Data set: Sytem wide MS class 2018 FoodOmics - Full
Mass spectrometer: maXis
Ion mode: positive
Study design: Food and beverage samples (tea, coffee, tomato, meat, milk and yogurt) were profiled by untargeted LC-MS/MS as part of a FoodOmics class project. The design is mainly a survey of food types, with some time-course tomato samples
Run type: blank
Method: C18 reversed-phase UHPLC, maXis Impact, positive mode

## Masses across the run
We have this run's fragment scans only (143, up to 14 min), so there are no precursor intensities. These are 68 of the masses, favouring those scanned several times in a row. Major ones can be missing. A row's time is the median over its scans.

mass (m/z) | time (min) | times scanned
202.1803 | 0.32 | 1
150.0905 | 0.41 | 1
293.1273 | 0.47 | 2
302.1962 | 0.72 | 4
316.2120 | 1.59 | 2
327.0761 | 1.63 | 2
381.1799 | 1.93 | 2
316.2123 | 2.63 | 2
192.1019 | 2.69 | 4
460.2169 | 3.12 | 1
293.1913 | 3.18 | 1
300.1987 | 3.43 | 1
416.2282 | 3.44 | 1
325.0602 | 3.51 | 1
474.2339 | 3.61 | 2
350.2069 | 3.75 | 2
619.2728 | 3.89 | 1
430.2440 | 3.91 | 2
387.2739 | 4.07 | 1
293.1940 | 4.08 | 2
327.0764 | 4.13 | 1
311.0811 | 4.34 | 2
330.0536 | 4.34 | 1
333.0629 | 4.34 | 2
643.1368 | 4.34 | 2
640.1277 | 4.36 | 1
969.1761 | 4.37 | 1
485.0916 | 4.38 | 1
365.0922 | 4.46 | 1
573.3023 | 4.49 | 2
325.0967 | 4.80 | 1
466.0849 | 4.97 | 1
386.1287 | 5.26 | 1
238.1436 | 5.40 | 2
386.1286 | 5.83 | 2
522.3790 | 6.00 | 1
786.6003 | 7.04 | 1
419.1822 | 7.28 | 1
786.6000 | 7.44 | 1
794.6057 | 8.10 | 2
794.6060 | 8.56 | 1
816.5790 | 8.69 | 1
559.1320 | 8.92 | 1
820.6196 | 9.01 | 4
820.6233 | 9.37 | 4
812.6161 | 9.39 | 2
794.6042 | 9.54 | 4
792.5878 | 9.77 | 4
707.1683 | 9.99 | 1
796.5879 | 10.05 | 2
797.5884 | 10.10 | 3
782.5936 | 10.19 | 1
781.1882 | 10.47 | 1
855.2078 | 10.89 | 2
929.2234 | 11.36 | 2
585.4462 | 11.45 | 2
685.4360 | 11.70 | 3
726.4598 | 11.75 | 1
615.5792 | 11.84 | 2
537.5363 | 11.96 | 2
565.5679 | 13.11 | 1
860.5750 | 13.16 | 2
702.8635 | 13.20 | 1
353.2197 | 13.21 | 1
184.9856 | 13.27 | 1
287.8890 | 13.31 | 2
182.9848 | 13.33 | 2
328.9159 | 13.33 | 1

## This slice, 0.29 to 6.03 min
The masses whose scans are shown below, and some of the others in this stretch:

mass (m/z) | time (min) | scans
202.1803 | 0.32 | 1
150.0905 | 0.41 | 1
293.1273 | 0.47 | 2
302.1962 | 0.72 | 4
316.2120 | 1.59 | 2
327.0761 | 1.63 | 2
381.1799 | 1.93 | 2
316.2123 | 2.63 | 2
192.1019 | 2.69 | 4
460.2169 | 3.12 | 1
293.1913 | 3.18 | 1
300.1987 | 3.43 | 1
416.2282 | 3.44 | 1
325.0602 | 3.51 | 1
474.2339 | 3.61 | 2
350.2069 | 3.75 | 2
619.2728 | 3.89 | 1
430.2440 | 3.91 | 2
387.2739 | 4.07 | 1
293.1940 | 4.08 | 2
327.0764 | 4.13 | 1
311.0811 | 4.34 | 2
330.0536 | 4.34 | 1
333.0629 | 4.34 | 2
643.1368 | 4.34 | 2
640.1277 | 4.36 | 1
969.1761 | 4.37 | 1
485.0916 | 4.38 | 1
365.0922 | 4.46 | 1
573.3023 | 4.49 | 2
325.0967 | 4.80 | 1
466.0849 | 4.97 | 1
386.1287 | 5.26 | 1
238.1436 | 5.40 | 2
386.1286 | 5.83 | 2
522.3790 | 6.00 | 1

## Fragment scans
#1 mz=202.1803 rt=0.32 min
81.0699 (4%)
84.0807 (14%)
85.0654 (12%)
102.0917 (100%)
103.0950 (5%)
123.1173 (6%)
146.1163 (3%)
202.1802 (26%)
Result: C11H23NO2, seen as [M+H]+. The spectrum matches 4-Hydroxy-1-(2-hydroxyethyl)-2,2,6,6-tetramethylpiperidine, CC1(C)CC(O)CC(C)(C)N1CCO (MSI level 2).
Assigned peaks: 81.0699: C6H9+; 84.0807: C5H10N+ tetrahydropyridinium (piperidine type); 85.0654: C5H9O+; 102.0917: C5H12NO+; 123.1173: C9H15+; 202.1802: precursor

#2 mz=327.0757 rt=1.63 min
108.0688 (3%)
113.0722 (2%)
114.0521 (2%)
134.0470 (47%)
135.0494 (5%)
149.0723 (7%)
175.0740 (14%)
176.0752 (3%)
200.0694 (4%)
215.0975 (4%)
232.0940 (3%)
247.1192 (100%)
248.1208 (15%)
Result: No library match. Tentative formulas, best first: C12H15N4O5S+ 0.20. Mass differences fit SO3 to 247.1192.

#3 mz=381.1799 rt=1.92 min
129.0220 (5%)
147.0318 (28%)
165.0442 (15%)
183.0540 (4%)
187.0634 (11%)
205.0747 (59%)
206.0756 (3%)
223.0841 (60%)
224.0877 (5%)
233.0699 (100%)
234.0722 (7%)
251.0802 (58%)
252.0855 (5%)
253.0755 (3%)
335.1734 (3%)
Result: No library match. Tentative formulas, best first: C14H29N4O6S+ 0.11.

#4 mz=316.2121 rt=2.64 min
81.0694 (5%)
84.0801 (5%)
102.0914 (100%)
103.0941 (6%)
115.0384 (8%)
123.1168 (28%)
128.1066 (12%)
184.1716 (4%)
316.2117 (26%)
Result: Likely formula C16H29NO5 ([M+H]+, ion C16H30NO5+). Likely class: Fatty Acyls.
Assigned peaks: 81.0694: C6H9+; 84.0801: C5H10N+; 102.0914: C5H12NO+; 115.0384: C5H7O3+; 123.1168: C9H15+; 128.1066: C7H14NO+; 316.2117: precursor
Ranked candidates for C16H29NO5 [M+H]+: COC(=O)CCC(=O)OCCN1C(C)(C)CC(O)CC1(C)C: 0.11; CC1(C)CC(OC(=O)CCCC(=O)O)CC(C)(C)N1CCO (in silico): 0.03; COC(=O)CCC(=O)OC1CC(C)(C)N(CCO)C(C)(C)C1 (in silico): 0.03; other: 0.83

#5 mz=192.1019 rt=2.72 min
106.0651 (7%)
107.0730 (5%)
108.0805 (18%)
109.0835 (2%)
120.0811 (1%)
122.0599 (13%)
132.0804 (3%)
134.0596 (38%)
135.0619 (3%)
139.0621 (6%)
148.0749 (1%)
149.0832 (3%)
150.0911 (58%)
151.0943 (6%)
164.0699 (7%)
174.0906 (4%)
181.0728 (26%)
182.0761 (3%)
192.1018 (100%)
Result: The ion is C11H14NO2+. Likely class: Pyridines and derivatives.
Assigned peaks: 106.0651: C7H8N+ (loss of C4H6O2); 108.0805: C7H10N+ (loss of C4H4O2); 122.0599: C7H8NO+ (loss of C4H6O); 132.0804: C9H10N+ (loss of C2H4O2); 134.0596: C8H8NO+ (loss of C3H6O); 150.0911: C9H12NO+ (loss of C2H2O); 164.0699: C9H10NO2+ (loss of C2H4); 174.0906: C11H12NO+ (loss of H2O); 192.1018: precursor

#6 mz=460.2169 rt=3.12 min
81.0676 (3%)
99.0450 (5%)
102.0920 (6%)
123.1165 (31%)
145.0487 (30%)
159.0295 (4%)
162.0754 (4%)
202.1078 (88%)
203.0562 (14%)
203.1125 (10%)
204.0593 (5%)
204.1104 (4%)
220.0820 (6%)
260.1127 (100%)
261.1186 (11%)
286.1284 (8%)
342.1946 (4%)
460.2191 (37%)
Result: Ion formula probably C21H34NO10+.
Assigned peaks: 99.0450: C5H7O2+; 102.0920: C5H12NO+; 123.1165: C9H15+; 145.0487: C6H9O4+; 162.0754: C6H12NO4+; 202.1078: C9H16NO4+; 203.0562: C8H11O6+; 220.0820: C8H14NO6+; 260.1127: C11H18NO6+; 286.1284: C13H20NO6+; 460.2191: precursor
Ranked candidates for C21H33NO10 [M+H]+: CC1(C)CC(OC(=O)CCC(=O)O)CC(C)(C)N1CCOC(=O)CCC(=O)OCC(=O)O (in silico): 0.11; other: 0.89

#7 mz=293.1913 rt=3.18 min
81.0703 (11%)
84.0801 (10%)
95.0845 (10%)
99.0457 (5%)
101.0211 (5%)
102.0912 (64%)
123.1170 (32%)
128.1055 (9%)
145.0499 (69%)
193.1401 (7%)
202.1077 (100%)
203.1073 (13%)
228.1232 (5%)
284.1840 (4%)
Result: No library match. Formula: undetermined. Low-mass fragments fit 123.1170 C9H15+, 84.0801 C5H10N+, 81.0703 C6H9+.

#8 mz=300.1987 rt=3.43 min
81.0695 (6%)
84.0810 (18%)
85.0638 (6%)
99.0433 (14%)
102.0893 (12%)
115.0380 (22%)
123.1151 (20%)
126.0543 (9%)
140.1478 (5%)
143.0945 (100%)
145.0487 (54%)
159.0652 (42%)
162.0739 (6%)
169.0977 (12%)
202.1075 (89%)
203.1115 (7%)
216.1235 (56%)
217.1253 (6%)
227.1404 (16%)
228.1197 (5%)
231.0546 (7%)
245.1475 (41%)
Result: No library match. Formula: undetermined. Low-mass fragments fit 84.0810 C5H10N+, 81.0695 C6H9+.

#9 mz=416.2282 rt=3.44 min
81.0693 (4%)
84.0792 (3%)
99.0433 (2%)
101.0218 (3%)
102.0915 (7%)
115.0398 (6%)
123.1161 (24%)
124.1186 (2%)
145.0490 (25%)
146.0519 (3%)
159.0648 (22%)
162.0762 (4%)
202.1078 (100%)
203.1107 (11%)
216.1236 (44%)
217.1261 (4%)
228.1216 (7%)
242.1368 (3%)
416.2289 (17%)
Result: Likely formula C20H33NO8 ([M+H]+, ion C20H34NO8+).
Assigned peaks: 81.0693: C6H9+; 102.0915: C5H12NO+; 115.0398: C5H7O3+; 123.1161: C9H15+; 145.0490: C6H9O4+; 159.0648: C7H11O4+; 202.1078: C9H16NO4+; 216.1236: C10H18NO4+; 228.1216: C11H18NO4+; 416.2289: precursor

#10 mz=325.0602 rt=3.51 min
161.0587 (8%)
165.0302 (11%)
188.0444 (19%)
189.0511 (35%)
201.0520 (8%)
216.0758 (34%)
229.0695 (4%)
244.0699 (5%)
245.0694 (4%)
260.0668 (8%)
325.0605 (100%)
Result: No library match. Tentative formulas, best first: C12H13N4O5S+ 0.47.

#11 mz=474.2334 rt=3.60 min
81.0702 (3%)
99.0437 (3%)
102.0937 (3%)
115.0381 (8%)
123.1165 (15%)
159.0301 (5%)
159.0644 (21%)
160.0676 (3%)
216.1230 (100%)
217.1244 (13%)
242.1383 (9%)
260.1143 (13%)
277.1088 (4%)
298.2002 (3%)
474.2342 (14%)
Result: Ion formula probably C22H36NO10+.
Assigned peaks: 115.0381: C5H7O3+; 123.1165: C9H15+; 159.0644: C7H11O4+; 216.1230: C10H18NO4+; 242.1383: C12H20NO4+; 260.1143: C11H18NO6+; 474.2342: precursor

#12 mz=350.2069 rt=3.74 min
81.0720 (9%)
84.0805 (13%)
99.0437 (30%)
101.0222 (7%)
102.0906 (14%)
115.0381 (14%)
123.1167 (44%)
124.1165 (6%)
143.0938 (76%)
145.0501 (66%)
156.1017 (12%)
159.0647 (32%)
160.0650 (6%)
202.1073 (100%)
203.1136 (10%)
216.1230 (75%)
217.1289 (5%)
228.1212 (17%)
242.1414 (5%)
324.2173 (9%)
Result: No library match. Tentative formulas, best first: C18H28N3O4+ 0.27. Low-mass fragments fit 123.1167 C9H15+, 115.0381 C5H7O3+, 84.0805 C5H10N+.

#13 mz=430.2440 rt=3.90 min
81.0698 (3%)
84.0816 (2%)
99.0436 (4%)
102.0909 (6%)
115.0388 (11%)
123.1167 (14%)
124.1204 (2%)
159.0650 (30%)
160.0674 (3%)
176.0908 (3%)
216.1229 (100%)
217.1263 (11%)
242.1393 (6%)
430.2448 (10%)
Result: Likely COC(=O)CCC(=O)OCCN1C(C)(C)CC(OC(=O)CCC(=O)OC)CC1(C)C (C21H35NO8, [M+H]+).
Assigned peaks: 99.0436: C5H7O2+; 102.0909: C5H12NO+; 115.0388: C5H7O3+ (*C(=O)CCC(=O)OC); 123.1167: C9H15+; 159.0650: C7H11O4+ (*CCOC(=O)CCC(=O)OC); 216.1229: C10H18NO4+; 242.1393: C12H20NO4+; 430.2448: precursor
Ranked candidates for C21H35NO8 [M+H]+: COC(=O)CCC(=O)OCCN1C(C)(C)CC(OC(=O)CCC(=O)OC)CC1(C)C: 0.78; other: 0.22

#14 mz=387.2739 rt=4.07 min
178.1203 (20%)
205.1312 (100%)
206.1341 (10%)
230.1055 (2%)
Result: The ion is C20H36N4NaO2+.
Assigned peaks: 178.1203: C9H17NNaO+; 205.1312: C10H18N2NaO+

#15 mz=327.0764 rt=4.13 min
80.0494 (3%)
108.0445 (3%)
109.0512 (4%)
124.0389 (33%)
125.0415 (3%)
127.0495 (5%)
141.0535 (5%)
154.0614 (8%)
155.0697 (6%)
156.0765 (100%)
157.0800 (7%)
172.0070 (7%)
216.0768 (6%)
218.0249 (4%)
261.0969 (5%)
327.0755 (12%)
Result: Likely formula C12H14N4O5S ([M+H]+, ion C12H15N4O5S+). Likely class: Benzene and substituted derivatives.
Assigned peaks: 124.0389: C6H6NO2+; 127.0495: C5H7N2O2+; 154.0614: C6H8N3O2+; 155.0697: C8H11O3+; 156.0765: C6H10N3O2+; 172.0070: C6H6NO3S+; 216.0768: C11H10N3O2+; 261.0969: C12H13N4O3+ (loss of H2O2S); 327.0755: precursor
Ranked candidates for C12H14N4O5S [M+H]+: COc1cc(NS(=O)(=O)c2ccc(N)c(O)c2)nc(OC)n1 (in silico): 0.09; COc1cc(OC)nc(NS(=O)(=O)c2ccc(N)c(O)c2)n1 (in silico): 0.03; COc1cc(NS(=O)(=O)c2ccc(N)cc2O)nc(OC)n1 (in silico): 0.03; other: 0.85

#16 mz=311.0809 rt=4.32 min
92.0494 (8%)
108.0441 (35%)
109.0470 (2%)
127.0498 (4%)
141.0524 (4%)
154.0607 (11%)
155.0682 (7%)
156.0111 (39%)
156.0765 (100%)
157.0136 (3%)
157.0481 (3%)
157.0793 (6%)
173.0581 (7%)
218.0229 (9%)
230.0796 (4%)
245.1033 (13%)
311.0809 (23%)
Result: The ion is C12H15N4O4S+. Likely class: Benzene and substituted derivatives.
Assigned peaks: 92.0494: C6H6N+; 108.0441: C6H6NO+; 154.0607: C6H8N3O2+; 156.0111: C6H6NO2S+; 156.0765: C6H10N3O2+; 218.0229: C6H8N3O4S+ (loss of C6H7N); 245.1033: C12H13N4O2+ (loss of H2O2S); 311.0809: precursor

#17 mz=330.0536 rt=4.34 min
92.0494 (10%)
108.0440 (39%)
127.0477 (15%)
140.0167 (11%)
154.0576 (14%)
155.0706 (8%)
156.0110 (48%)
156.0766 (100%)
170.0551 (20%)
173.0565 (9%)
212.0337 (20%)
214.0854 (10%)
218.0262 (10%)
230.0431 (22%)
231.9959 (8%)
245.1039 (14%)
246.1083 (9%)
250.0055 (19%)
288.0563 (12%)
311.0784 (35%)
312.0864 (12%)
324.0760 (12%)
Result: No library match. Tentative formulas, best first: C15H12N3O4S+ 0.15. Low-mass fragments fit 170.0551 C6H8N3O3+, 92.0494 C6H6N+.

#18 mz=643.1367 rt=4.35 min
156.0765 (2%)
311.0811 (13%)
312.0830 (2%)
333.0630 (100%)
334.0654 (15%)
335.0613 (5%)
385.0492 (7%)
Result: The ion is C24H28N8NaO8S2+. Likely class: Benzene and substituted derivatives.

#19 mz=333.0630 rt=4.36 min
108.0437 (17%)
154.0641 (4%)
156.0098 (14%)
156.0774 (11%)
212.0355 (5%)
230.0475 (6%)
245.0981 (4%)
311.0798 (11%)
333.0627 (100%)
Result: The ion is C12H14N4NaO4S+.
Assigned peaks: 108.0437: C6H6NO+; 212.0355: C7H11NNaO3S+; 230.0475: C9H12NO4S+; 333.0627: precursor
Ranked candidates for C12H14N4O4S [M+Na]+: Sulfadoxine, COc1ncnc(NS(=O)(=O)c2ccc(N)cc2)c1OC: 0.12; Sulfadimethoxine, COc1cc(NS(=O)(=O)c2ccc(N)cc2)nc(OC)n1: 0.04; other: 0.84

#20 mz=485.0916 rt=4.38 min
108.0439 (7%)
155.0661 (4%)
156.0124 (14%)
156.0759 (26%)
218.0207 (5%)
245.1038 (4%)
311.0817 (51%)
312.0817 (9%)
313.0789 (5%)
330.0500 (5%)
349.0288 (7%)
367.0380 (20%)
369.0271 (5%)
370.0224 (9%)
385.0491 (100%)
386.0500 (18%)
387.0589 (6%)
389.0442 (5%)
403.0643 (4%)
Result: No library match. Tentative formulas, best first: C14H22N4O13P+ 0.08. Low-mass fragments fit 156.0759 C6H10N3O2+.

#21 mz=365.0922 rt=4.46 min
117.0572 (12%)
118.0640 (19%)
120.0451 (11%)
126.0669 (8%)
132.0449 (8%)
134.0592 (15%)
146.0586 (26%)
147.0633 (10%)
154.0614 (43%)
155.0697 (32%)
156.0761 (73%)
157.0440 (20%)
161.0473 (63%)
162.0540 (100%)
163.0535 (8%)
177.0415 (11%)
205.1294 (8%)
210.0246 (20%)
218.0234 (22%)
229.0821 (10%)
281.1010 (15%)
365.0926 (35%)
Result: Likely formula C15H16N4O5S ([M+H]+, ion C15H17N4O5S+).
Assigned peaks: 117.0572: C8H7N+•; 120.0451: C7H6NO+; 126.0669: C5H8N3O+; 132.0449: C8H6NO+; 134.0592: C8H8NO+; 146.0586: C7H6N4+•; 154.0614: C6H8N3O2+; 155.0697: C8H11O3+; 156.0761: C6H10N3O2+; 161.0473: C9H7NO2+•; 162.0540: C9H8NO2+; 177.0415: C7H5N4O2+; 229.0821: C9H13N2O5+; 281.1010: C12H15N3O5+•; 365.0926: precursor

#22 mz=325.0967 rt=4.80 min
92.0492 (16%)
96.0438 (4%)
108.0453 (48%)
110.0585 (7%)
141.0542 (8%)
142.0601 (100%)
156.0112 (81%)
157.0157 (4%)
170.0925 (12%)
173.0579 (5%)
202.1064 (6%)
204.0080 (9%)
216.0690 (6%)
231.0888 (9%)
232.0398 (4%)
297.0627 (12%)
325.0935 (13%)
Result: Likely formula C13H16N4O4S ([M+H]+, ion C13H17N4O4S+). Likely class: Benzene and substituted derivatives.
Assigned peaks: 92.0492: C6H6N+; 108.0453: C6H6NO+; 141.0542: C7H9O3+; 142.0601: C5H8N3O2+; 156.0112: C6H6NO2S+; 170.0925: C7H12N3O2+; 204.0080: C5H6N3O4S+; 216.0690: C9H14NO3S+; 232.0398: C7H10N3O4S+ (loss of C6H7N); 325.0935: precursor
Ranked candidates for C13H16N4O4S [M+H]+: CCOc1nc(NS(=O)(=O)c2ccc(N)cc2)cc(OC)n1 (in silico): 0.09; CCOc1cc(NS(=O)(=O)c2ccc(N)cc2)nc(OC)n1 (in silico): 0.05; CCOc1cc(OC)nc(NS(=O)(=O)c2ccc(N)cc2)n1 (in silico): 0.03; other: 0.83

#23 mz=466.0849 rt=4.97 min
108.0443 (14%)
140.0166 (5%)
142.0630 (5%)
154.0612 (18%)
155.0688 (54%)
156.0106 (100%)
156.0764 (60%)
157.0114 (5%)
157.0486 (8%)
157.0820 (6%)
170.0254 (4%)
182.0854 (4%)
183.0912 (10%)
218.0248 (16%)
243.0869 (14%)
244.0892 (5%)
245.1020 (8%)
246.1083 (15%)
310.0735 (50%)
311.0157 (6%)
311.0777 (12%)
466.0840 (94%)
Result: Likely COc1cc(NS(=O)(=O)c2ccc(NS(=O)(=O)c3ccc(N)cc3)cc2)nc(OC)n1 (C18H19N5O6S2, [M+H]+). Likely class: Benzene and substituted derivatives.
Assigned peaks: 108.0443: C6H6NO+; 140.0166: C6H6NOS+; 154.0612: C6H8N3O2+ (*Nc1cc(OC)nc(OC)n1); 155.0688: C6H9N3O2+•; 156.0106: C6H6NO2S+ (*S(=O)(=O)c1ccc(N)cc1); 156.0764: C6H10N3O2+ (*Nc1cc(OC)nc(OC)n1); 157.0486: C7H9O4+; 310.0735: C14H16NO5S+; 311.0157: C12H11N2O4S2+ (*S(=O)(=O)c1ccc(NS(=O)(=O)c2ccc(N)cc2)cc1); 466.0840: precursor
Ranked candidates for C18H19N5O6S2 [M+H]+: COc1cc(NS(=O)(=O)c2ccc(NS(=O)(=O)c3ccc(N)cc3)cc2)nc(OC)n1: 0.72; other: 0.28

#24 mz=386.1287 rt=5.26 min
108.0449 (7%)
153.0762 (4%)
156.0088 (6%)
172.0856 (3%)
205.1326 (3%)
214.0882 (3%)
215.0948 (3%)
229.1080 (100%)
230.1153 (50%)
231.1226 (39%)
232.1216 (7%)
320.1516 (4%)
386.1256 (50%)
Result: Likely formula C18H19N5O3S ([M+H]+, ion C18H20N5O3S+). Likely class: Benzene and substituted derivatives.
Assigned peaks: 108.0449: C6H6NO+; 229.1080: C12H13N4O+; 230.1153: C12H14N4O+•; 231.1226: C12H15N4O+; 386.1256: precursor
Ranked candidates for C18H19N5O3S [M+H]+: Nc1ccc(S(=O)(=O)Nc2nc3ccccc3nc2N2CCOCC2)cc1: 0.11; other: 0.89

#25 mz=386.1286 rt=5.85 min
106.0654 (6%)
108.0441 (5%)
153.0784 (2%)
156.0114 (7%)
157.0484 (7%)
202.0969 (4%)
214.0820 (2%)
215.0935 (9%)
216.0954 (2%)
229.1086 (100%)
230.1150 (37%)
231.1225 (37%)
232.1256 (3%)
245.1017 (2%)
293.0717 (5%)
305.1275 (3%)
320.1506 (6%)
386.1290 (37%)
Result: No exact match. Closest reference: Sulfapyrazole, Cc1cc(NS(=O)(=O)c2ccc(N)cc2)n(-c2ccccc2)n1 ([M+H]+ 329.1067), shifted by +57.0215 (+C2H3NO). (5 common, 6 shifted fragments) That gives C18H19N5O3S ([M+H]+). The link is tentative.
Assigned peaks: 106.0654: C7H8N+; 108.0441: C6H6NO+; 156.0114: C6H6NO2S+; 202.0969: C11H12N3O+; 215.0935: C11H11N4O+; 229.1086: C12H13N4O+; 230.1150: C12H14N4O+•; 231.1225: C12H15N4O+; 293.0717: C12H13N4O3S+ (loss of C6H7N); 386.1290: precursor

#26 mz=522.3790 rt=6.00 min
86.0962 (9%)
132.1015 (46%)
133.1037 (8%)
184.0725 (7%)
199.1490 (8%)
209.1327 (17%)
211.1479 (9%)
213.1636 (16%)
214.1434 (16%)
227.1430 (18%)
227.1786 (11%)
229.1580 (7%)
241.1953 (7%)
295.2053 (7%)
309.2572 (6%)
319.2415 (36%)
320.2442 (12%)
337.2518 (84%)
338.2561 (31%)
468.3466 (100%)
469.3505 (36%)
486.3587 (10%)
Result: [M+H]+ of C30H51NO6: Leucocholic acid, CC(C)CC(NC(=O)CCC(C)C1CCC2C3C(O)CC4CC(O)CCC4(C)C3CC(O)C12C)C(=O)O, or an isomer much like it. Likely class: Steroids and steroid derivatives.
Assigned peaks: 86.0962: C5H12N+; 132.1015: C6H14NO2+; 199.1490: C15H19+; 209.1327: C16H17+; 211.1479: C16H19+; 213.1636: C16H21+; 214.1434: C11H20NO3+; 227.1430: C16H19O+; 227.1786: C17H23+; 229.1580: C16H21O+; 241.1953: C18H25+; 468.3466: C30H46NO3+ (loss of 3 H2O); 486.3587: C30H48NO4+ (loss of 2 H2O)
Ranked candidates for C30H51NO6 [M+H]+: Leucocholic acid, CC(C)CC(NC(=O)CCC(C)C1CCC2C3C(O)CC4CC(O)CCC4(C)C3CC(O)C12C)C(=O)O: 0.16; Ile-CA, CCC(C)C(NC(=O)CCC(C)C1CCC2C3C(O)CC4CC(O)CCC4(C)C3CC(O)C12C)C(=O)O: 0.05; other: 0.79

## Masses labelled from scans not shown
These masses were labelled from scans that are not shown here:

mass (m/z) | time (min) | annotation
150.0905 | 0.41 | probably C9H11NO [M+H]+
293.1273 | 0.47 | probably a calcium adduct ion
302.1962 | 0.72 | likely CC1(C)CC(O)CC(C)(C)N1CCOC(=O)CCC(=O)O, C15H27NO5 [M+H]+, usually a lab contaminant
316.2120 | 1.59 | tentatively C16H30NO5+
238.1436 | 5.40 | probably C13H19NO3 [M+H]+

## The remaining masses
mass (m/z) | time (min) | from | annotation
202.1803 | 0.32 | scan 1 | putatively 4-Hydroxy-1-(2-hydroxyethyl)-2,2,6,6-tetramethylpiperidine, C11H23NO2 [M+H]+, usually a lab contaminant
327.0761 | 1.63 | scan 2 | unassigned
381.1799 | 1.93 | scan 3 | unassigned
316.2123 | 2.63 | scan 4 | probably C16H29NO5 [M+H]+
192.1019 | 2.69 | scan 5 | C11H14NO2+
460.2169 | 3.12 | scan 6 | tentatively C21H34NO10+
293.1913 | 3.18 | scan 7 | unassigned
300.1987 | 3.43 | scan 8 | unassigned
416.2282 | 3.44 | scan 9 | probably C20H33NO8 [M+H]+
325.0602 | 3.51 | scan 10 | unassigned
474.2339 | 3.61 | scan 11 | tentatively C22H36NO10+
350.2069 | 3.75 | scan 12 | unassigned
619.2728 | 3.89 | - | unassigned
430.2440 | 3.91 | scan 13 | likely COC(=O)CCC(=O)OCCN1C(C)(C)CC(OC(=O)CCC(=O)OC)CC1(C)C, C21H35NO8 [M+H]+, usually a lab contaminant
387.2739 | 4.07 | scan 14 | C20H36N4NaO2+
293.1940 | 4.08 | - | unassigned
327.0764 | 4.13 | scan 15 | probably C12H14N4O5S [M+H]+
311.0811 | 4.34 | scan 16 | C12H15N4O4S+
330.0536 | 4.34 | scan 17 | unassigned
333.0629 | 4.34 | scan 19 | C12H14N4NaO4S+
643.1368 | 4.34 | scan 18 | C24H28N8NaO8S2+
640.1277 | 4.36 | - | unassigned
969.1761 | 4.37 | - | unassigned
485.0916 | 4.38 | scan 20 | unassigned
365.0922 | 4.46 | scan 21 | probably C15H16N4O5S [M+H]+
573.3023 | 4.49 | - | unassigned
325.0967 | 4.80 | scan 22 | probably C13H16N4O4S [M+H]+
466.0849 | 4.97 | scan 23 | likely COc1cc(NS(=O)(=O)c2ccc(NS(=O)(=O)c3ccc(N)cc3)cc2)nc(OC)n1, C18H19N5O6S2 [M+H]+, often an added standard
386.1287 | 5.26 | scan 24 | probably C18H19N5O3S [M+H]+
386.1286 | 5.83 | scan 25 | probably C18H19N5O3S [M+H]+
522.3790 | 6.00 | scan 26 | Leucocholic acid or an isomer, C30H51NO6 [M+H]+